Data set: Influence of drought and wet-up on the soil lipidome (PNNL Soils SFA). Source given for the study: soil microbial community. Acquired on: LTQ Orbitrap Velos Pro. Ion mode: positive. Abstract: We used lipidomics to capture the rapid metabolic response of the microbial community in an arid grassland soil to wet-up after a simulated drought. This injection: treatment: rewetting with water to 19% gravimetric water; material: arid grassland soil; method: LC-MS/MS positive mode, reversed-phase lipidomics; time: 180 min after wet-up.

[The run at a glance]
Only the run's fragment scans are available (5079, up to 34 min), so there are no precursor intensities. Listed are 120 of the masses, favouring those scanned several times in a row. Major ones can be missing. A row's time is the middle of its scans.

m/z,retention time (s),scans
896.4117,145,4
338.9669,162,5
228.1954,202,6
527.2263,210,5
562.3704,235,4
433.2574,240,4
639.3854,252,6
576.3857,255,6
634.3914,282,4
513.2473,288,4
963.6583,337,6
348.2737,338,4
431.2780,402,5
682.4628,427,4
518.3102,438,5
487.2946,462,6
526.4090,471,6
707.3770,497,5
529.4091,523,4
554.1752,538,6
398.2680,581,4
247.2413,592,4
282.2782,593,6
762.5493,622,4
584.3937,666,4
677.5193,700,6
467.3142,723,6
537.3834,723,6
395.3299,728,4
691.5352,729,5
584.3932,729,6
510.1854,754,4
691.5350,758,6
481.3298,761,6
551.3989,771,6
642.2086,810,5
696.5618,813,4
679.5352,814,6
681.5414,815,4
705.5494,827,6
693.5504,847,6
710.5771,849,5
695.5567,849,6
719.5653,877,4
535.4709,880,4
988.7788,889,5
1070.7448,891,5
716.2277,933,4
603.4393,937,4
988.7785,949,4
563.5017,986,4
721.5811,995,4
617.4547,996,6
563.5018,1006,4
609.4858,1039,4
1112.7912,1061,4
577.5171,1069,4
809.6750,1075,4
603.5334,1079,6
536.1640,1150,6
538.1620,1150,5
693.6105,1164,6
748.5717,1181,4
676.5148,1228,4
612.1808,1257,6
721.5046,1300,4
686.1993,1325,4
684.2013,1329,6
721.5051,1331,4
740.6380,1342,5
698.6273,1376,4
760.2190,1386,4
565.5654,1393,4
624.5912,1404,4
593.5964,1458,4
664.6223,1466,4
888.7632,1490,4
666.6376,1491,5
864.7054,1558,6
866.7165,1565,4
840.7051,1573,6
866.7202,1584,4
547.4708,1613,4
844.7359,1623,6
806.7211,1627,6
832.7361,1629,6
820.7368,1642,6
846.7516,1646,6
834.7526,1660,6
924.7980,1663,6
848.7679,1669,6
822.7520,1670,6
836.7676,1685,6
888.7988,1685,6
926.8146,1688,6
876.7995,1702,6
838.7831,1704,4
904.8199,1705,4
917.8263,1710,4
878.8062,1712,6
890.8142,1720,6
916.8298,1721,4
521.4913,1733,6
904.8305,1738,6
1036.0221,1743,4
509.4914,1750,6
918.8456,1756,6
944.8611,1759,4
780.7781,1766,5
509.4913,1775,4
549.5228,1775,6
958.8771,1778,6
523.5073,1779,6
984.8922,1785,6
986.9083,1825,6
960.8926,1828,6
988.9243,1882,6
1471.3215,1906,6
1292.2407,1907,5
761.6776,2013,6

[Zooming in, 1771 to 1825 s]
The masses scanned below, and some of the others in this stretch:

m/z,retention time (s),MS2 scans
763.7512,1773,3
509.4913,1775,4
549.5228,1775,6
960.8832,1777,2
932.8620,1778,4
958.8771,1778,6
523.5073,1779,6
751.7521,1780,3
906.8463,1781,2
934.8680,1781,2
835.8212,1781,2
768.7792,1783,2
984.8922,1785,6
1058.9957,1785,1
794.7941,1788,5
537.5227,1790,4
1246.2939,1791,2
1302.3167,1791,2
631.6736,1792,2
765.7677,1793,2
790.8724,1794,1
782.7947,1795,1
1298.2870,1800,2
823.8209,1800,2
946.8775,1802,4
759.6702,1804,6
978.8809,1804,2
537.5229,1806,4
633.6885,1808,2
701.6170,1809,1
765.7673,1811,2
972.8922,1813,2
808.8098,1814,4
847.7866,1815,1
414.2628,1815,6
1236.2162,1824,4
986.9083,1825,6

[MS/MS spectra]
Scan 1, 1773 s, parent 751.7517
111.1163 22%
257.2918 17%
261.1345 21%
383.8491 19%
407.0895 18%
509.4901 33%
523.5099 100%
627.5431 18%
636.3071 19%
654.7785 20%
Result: Ion formula probably C49H99O4+.

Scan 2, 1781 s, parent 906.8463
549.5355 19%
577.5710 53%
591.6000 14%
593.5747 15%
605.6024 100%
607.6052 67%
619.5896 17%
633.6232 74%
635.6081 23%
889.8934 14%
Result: Ion formula probably C57H112NO6+.

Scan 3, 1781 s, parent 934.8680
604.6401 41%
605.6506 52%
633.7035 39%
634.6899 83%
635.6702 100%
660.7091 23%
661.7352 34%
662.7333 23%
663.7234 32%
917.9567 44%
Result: The ion is C59H114NO6+. What was isolated is the M+2 isotope of that ion.

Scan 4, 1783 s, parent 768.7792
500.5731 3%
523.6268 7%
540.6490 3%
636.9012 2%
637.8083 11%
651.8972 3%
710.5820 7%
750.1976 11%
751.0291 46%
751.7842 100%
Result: Ion formula probably C49H102NO4+. Another ion of the same compound would help confirm this.

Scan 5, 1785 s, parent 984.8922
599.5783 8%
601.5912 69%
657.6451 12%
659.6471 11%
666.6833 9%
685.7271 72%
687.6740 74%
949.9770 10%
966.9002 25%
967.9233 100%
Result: Ion formula probably C63H118NO6+.

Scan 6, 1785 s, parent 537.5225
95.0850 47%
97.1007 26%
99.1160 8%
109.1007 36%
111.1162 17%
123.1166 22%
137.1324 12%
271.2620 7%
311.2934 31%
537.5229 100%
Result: Tentative formulas, best first: C35H69O3+, score 0.87. The first would be C35H68O3 as [M+H]+. If C35H69O3+: assigned ions: 311.2934 C20H39O2+, 271.2620 C17H35O2+, 137.1324 C10H17+, 123.1166 C9H15+, 111.1162 C8H15+, 109.1007 C8H13+, 99.1160 C7H15+, 97.1007 C7H13+, 95.0850 C7H11+. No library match.

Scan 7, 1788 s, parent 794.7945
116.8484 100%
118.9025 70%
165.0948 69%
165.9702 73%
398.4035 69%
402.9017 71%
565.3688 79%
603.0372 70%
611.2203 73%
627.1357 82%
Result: Ion formula probably C51H104NO4+. Another ion of the same compound would help confirm this.

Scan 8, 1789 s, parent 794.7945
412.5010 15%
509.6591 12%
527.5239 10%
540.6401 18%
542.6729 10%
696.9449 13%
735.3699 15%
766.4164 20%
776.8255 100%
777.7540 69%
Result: Ion formula probably C51H104NO4+. Another ion of the same compound would help confirm this.

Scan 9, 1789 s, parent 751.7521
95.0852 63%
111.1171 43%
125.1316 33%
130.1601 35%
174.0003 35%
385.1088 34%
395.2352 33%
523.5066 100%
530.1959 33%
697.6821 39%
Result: Ion formula probably C49H99O4+. This scan alone may not settle the call.

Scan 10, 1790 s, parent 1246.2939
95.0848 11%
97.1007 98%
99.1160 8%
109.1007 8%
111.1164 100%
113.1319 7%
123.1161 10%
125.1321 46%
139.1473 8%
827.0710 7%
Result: Low-mass fragments fit 139.1473 C10H19+, 125.1321 C9H17+, 123.1161 C9H15+, 113.1319 C8H17+, 111.1164 C8H15+, 109.1007 C8H13+, 99.1160 C7H15+, 97.1007 C7H13+, 95.0848 C7H11+. No formula scored well. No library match.

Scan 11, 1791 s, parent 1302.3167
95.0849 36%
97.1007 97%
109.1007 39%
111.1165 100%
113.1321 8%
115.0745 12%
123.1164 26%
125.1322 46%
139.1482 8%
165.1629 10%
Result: Low-mass fragments fit 165.1629 C12H21+, 139.1482 C10H19+, 125.1322 C9H17+, 123.1164 C9H15+, 113.1321 C8H17+, 111.1165 C8H15+, 109.1007 C8H13+, 97.1007 C7H13+, 95.0849 C7H11+. No formula scored well. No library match.

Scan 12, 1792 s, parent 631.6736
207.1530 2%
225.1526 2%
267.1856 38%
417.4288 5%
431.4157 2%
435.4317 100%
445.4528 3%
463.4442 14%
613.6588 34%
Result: The ion is C44H87O+. This scan alone may not settle the call. Some main peaks are unassigned, so the spectrum may be mixed.

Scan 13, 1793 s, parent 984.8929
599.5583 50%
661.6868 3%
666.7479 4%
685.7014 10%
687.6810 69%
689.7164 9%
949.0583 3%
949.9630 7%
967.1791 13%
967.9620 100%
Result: Ion formula probably C63H118NO6+. This scan alone may not settle the call.

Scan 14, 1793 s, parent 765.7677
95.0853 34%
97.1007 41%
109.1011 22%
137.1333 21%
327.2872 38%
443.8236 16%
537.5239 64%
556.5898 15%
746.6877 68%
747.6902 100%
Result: Ion formula probably C50H101O4+.

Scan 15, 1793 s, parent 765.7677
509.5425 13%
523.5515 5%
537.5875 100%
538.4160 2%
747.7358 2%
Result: Ion formula probably C50H101O4+. This scan alone may not settle the call. Some main peaks are unassigned, so the spectrum may be mixed.

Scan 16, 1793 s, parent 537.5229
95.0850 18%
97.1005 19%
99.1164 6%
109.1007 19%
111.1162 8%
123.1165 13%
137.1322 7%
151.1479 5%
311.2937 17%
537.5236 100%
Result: Tentative formulas, best first: C35H69O3+, score 0.87. The first would be C35H68O3 as [M+H]+. If C35H69O3+: assigned ions: 311.2937 C20H39O2+, 151.1479 C11H19+, 137.1322 C10H17+, 123.1165 C9H15+, 111.1162 C8H15+, 109.1007 C8H13+, 99.1164 C7H15+, 97.1005 C7H13+, 95.0850 C7H11+. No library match.

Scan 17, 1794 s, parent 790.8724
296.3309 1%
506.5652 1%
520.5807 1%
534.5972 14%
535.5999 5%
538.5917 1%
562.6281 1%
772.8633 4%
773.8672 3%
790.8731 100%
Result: [M+H]+ of C54H111NO; a weak lead is N,N-dioctadecyloctadecan-1-amine oxide, CCCCCCCCCCCCCCCCCC[N+]([O-])(CCCCCCCCCCCCCCCCCC)CCCCCCCCCCCCCCCCCC or something close to it. Estimated probability 0.60.
Annotated peaks:
  790.8731 precursor
  772.8633 C54H110N+
  562.6281 C39H80N+
  538.5917 C36H76NO+
  534.5972 C37H76N+
  520.5807 C36H74N+
  506.5652 C35H72N+
  296.3309 C20H42N+

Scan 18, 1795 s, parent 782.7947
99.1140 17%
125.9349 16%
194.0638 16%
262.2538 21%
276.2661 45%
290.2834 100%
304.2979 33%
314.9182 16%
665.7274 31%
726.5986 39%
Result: Ion formula probably C50H104NO4+. Another ion of the same compound would help confirm this.

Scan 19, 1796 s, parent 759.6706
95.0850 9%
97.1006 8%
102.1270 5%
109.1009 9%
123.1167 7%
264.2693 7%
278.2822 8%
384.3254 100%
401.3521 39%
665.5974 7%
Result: Low-mass fragments fit 123.1167 C9H15+, 109.1009 C8H13+, 102.1270 C6H16N+, 97.1006 C7H13+, 95.0850 C7H11+. Tentative formulas, best first: C44H92N2O5P+, score 0.17; C46H87N4O4+, score 0.08. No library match.

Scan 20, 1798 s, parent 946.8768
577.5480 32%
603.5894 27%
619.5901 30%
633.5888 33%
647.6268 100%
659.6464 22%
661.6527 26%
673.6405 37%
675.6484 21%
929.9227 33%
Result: Ion formula probably C60H116NO6+.

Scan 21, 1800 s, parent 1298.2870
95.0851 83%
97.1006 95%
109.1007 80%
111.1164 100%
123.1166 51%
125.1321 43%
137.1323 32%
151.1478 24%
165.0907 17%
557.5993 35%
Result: Low-mass fragments fit 151.1478 C11H19+, 137.1323 C10H17+, 125.1321 C9H17+, 123.1166 C9H15+, 111.1164 C8H15+, 109.1007 C8H13+, 97.1006 C7H13+, 95.0851 C7H11+. No formula scored well. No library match.

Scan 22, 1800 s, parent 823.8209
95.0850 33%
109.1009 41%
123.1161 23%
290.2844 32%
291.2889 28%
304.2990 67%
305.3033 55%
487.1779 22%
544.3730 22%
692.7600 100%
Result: Ion formula probably C52H107N2O4+. This scan alone may not settle the call. Estimated probability 0.76.
Annotated peaks:
  692.7600 C47H98NO+
  304.2990 C21H38N+
  290.2844 C20H36N+
  123.1161 C9H15+
  109.1009 C8H13+
  95.0850 C7H11+

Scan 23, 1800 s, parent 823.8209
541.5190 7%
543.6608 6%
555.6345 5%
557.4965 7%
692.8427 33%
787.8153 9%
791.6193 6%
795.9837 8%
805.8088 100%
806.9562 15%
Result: Ion formula probably C52H107N2O4+. Estimated probability 0.55.
Annotated peaks:
  805.8088 C52H105N2O3+
  541.5190 C34H69O4+

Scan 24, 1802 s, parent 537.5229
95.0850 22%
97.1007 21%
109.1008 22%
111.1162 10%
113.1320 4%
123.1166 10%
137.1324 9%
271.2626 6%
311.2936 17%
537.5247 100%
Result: Tentative formulas, best first: C35H69O3+, score 0.81. The first would be C35H68O3 as [M+H]+. If C35H69O3+: fragment formulas: 311.2936 C20H39O2+, 271.2626 C17H35O2+, 137.1324 C10H17+, 123.1166 C9H15+, 113.1320 C8H17+, 111.1162 C8H15+, 109.1008 C8H13+, 97.1007 C7H13+, 95.0850 C7H11+. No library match.

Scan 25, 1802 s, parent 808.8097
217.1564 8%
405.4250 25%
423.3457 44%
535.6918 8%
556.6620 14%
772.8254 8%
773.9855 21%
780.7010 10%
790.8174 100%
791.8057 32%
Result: Ion formula probably C52H106NO4+. This scan alone may not settle the call.

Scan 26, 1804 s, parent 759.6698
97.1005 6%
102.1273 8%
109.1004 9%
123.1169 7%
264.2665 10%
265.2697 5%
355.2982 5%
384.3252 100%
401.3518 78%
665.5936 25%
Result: Low-mass fragments fit 123.1169 C9H15+, 109.1004 C8H13+, 102.1273 C6H16N+, 97.1005 C7H13+. No formula scored well. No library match.

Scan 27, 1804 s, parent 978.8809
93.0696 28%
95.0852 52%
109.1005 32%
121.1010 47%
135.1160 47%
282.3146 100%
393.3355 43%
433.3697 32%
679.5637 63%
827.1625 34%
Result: Low-mass fragments fit 135.1160 C10H15+, 121.1010 C9H13+, 109.1005 C8H13+, 95.0852 C7H11+, 93.0696 C7H9+. No formula scored well. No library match.

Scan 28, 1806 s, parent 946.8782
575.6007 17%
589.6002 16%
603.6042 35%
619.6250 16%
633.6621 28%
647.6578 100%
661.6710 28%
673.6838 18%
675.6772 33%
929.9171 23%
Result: Ion formula probably C60H116NO6+. Estimated probability 0.80.
Annotated peaks:
  673.6838 C46H89O2+
  603.6042 C41H79O2+

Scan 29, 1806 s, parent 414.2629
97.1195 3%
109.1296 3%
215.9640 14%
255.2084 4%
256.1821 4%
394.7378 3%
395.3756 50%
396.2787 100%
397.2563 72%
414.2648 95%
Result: Ion formula probably C25H36NO4+. This scan alone may not settle the call. Some main peaks are unassigned, so the spectrum may be mixed.

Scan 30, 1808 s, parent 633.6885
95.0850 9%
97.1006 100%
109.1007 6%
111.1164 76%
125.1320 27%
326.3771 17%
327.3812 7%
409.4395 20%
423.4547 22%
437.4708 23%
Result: Likely formula C44H88O ([M+H]+, ion C44H89O+). Estimated probability 0.86.
Annotated peaks:
  437.4708 C30H61O+
  423.4547 C29H59O+
  409.4395 C28H57O+
  125.1320 C9H17+
  111.1164 C8H15+
  109.1007 C8H13+
  97.1006 C7H13+
  95.0850 C7H11+
Structure candidates for C44H88O [M+H]+, most likely first:
  2-dotetracontyloxirane, CCCCCCCCCCCCCCCCCCCCCCCCCCCCCCCCCCCCCCCCCCC1CO1 0.04
  tetratetracontan-22-one, CCCCCCCCCCCCCCCCCCCCCCC(=O)CCCCCCCCCCCCCCCCCCCCC 0.04
  not listed 0.92

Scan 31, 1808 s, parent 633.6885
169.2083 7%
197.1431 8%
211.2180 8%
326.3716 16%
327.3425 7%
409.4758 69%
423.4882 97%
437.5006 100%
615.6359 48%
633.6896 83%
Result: Ion formula probably C44H89O+. This scan alone may not settle the call.

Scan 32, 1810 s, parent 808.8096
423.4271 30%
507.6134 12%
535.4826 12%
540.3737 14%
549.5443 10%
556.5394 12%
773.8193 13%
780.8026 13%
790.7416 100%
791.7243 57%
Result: Ion formula probably C52H106NO4+. This scan alone may not settle the call.

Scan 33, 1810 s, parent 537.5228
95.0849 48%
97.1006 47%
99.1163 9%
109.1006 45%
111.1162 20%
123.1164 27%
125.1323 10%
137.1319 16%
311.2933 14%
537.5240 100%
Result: Tentative formulas, best first: C35H69O3+, score 0.85. The first would be C35H68O3 as [M+H]+. If C35H69O3+: fragments: 311.2933 C20H39O2+, 137.1319 C10H17+, 125.1323 C9H17+, 123.1164 C9H15+, 111.1162 C8H15+, 109.1006 C8H13+, 99.1163 C7H15+, 97.1006 C7H13+, 95.0849 C7H11+. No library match.

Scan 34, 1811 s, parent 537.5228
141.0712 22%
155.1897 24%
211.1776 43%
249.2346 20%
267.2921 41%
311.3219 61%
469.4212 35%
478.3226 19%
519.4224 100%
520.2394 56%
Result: No formula scored well. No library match.

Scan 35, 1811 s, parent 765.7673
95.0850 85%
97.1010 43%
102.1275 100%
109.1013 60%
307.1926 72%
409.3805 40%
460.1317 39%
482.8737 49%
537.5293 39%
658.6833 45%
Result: Ion formula probably C50H101O4+. This scan alone may not settle the call.

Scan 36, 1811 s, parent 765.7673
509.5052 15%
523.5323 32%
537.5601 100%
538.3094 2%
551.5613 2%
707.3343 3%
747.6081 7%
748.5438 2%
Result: Ion formula probably C50H101O4+. This scan alone may not settle the call. Estimated probability 0.81.
Annotated peaks:
  537.5601 C36H73O2+

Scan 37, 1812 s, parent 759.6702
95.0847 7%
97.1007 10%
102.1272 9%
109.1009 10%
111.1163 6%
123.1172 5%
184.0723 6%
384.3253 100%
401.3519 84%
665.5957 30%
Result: Low-mass fragments fit 123.1172 C9H15+, 111.1163 C8H15+, 109.1009 C8H13+, 102.1272 C6H16N+, 97.1007 C7H13+, 95.0847 C7H11+. No formula scored well. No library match.

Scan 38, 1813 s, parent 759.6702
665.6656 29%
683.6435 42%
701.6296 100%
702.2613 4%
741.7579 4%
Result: Tentative formulas, best first: C46H87N4O4+, score 0.13. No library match.

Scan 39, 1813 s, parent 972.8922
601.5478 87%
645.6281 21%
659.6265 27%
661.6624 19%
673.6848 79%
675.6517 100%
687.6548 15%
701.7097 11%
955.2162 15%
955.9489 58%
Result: The ion is C62H118NO6+.

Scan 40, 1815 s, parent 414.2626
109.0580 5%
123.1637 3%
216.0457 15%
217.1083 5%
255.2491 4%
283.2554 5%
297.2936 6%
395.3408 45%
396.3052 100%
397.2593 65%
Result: Ion formula probably C25H36NO4+. This scan alone may not settle the call.

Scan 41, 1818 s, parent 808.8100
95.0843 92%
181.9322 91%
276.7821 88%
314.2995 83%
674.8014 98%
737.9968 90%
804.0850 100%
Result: Ion formula probably C52H106NO4+.

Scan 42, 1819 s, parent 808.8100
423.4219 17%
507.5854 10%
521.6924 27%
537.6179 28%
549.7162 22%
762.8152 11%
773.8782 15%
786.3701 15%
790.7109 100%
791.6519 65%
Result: Ion formula probably C52H106NO4+. This scan alone may not settle the call.

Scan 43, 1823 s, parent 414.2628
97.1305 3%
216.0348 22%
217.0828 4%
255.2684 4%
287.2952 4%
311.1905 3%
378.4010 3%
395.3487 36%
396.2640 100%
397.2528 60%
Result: Ion formula probably C25H36NO4+. This scan alone may not settle the call. Some main peaks are unassigned, so the spectrum may be mixed.

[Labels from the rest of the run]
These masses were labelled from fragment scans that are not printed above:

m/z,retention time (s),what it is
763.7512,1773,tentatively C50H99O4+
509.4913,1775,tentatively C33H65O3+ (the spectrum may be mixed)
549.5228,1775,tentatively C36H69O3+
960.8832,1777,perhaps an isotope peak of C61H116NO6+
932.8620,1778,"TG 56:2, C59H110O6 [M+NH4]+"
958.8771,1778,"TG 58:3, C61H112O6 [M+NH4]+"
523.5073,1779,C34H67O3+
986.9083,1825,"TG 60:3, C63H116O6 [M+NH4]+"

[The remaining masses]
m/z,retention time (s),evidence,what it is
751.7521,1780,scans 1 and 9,tentatively C49H99O4+
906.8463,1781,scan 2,tentatively C57H112NO6+
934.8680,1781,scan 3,perhaps an isotope peak of C59H114NO6+
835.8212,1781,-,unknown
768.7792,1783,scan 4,tentatively C49H102NO4+
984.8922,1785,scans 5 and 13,tentatively C63H118NO6+
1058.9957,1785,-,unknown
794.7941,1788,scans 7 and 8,tentatively C51H104NO4+
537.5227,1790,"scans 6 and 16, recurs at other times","unknown (perhaps background, or a peak's tail)"
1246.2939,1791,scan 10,unknown
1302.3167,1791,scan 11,unknown
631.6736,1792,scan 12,probably C44H87O+ (the spectrum may be mixed)
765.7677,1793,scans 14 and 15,tentatively C50H101O4+
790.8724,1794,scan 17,"tentatively N,N-dioctadecyloctadecan-1-amine oxide or an isomer, C54H111NO [M+H]+, usually a lab contaminant"
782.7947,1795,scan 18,tentatively C50H104NO4+
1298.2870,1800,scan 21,unknown
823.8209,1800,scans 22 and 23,tentatively C52H107N2O4+
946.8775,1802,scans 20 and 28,tentatively C60H116NO6+
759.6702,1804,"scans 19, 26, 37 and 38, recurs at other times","unknown (perhaps background, or a peak's tail)"
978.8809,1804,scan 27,unknown
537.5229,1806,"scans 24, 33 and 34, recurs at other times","unknown (perhaps background, or a peak's tail)"
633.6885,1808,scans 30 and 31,probably C44H88O [M+H]+
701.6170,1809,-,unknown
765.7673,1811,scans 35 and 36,tentatively C50H101O4+
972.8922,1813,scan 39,probably C62H118NO6+
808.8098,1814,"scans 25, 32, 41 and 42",tentatively C52H106NO4+
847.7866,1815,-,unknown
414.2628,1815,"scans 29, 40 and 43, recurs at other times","tentatively C25H36NO4+ (the spectrum may be mixed) (perhaps background, or a peak's tail)"
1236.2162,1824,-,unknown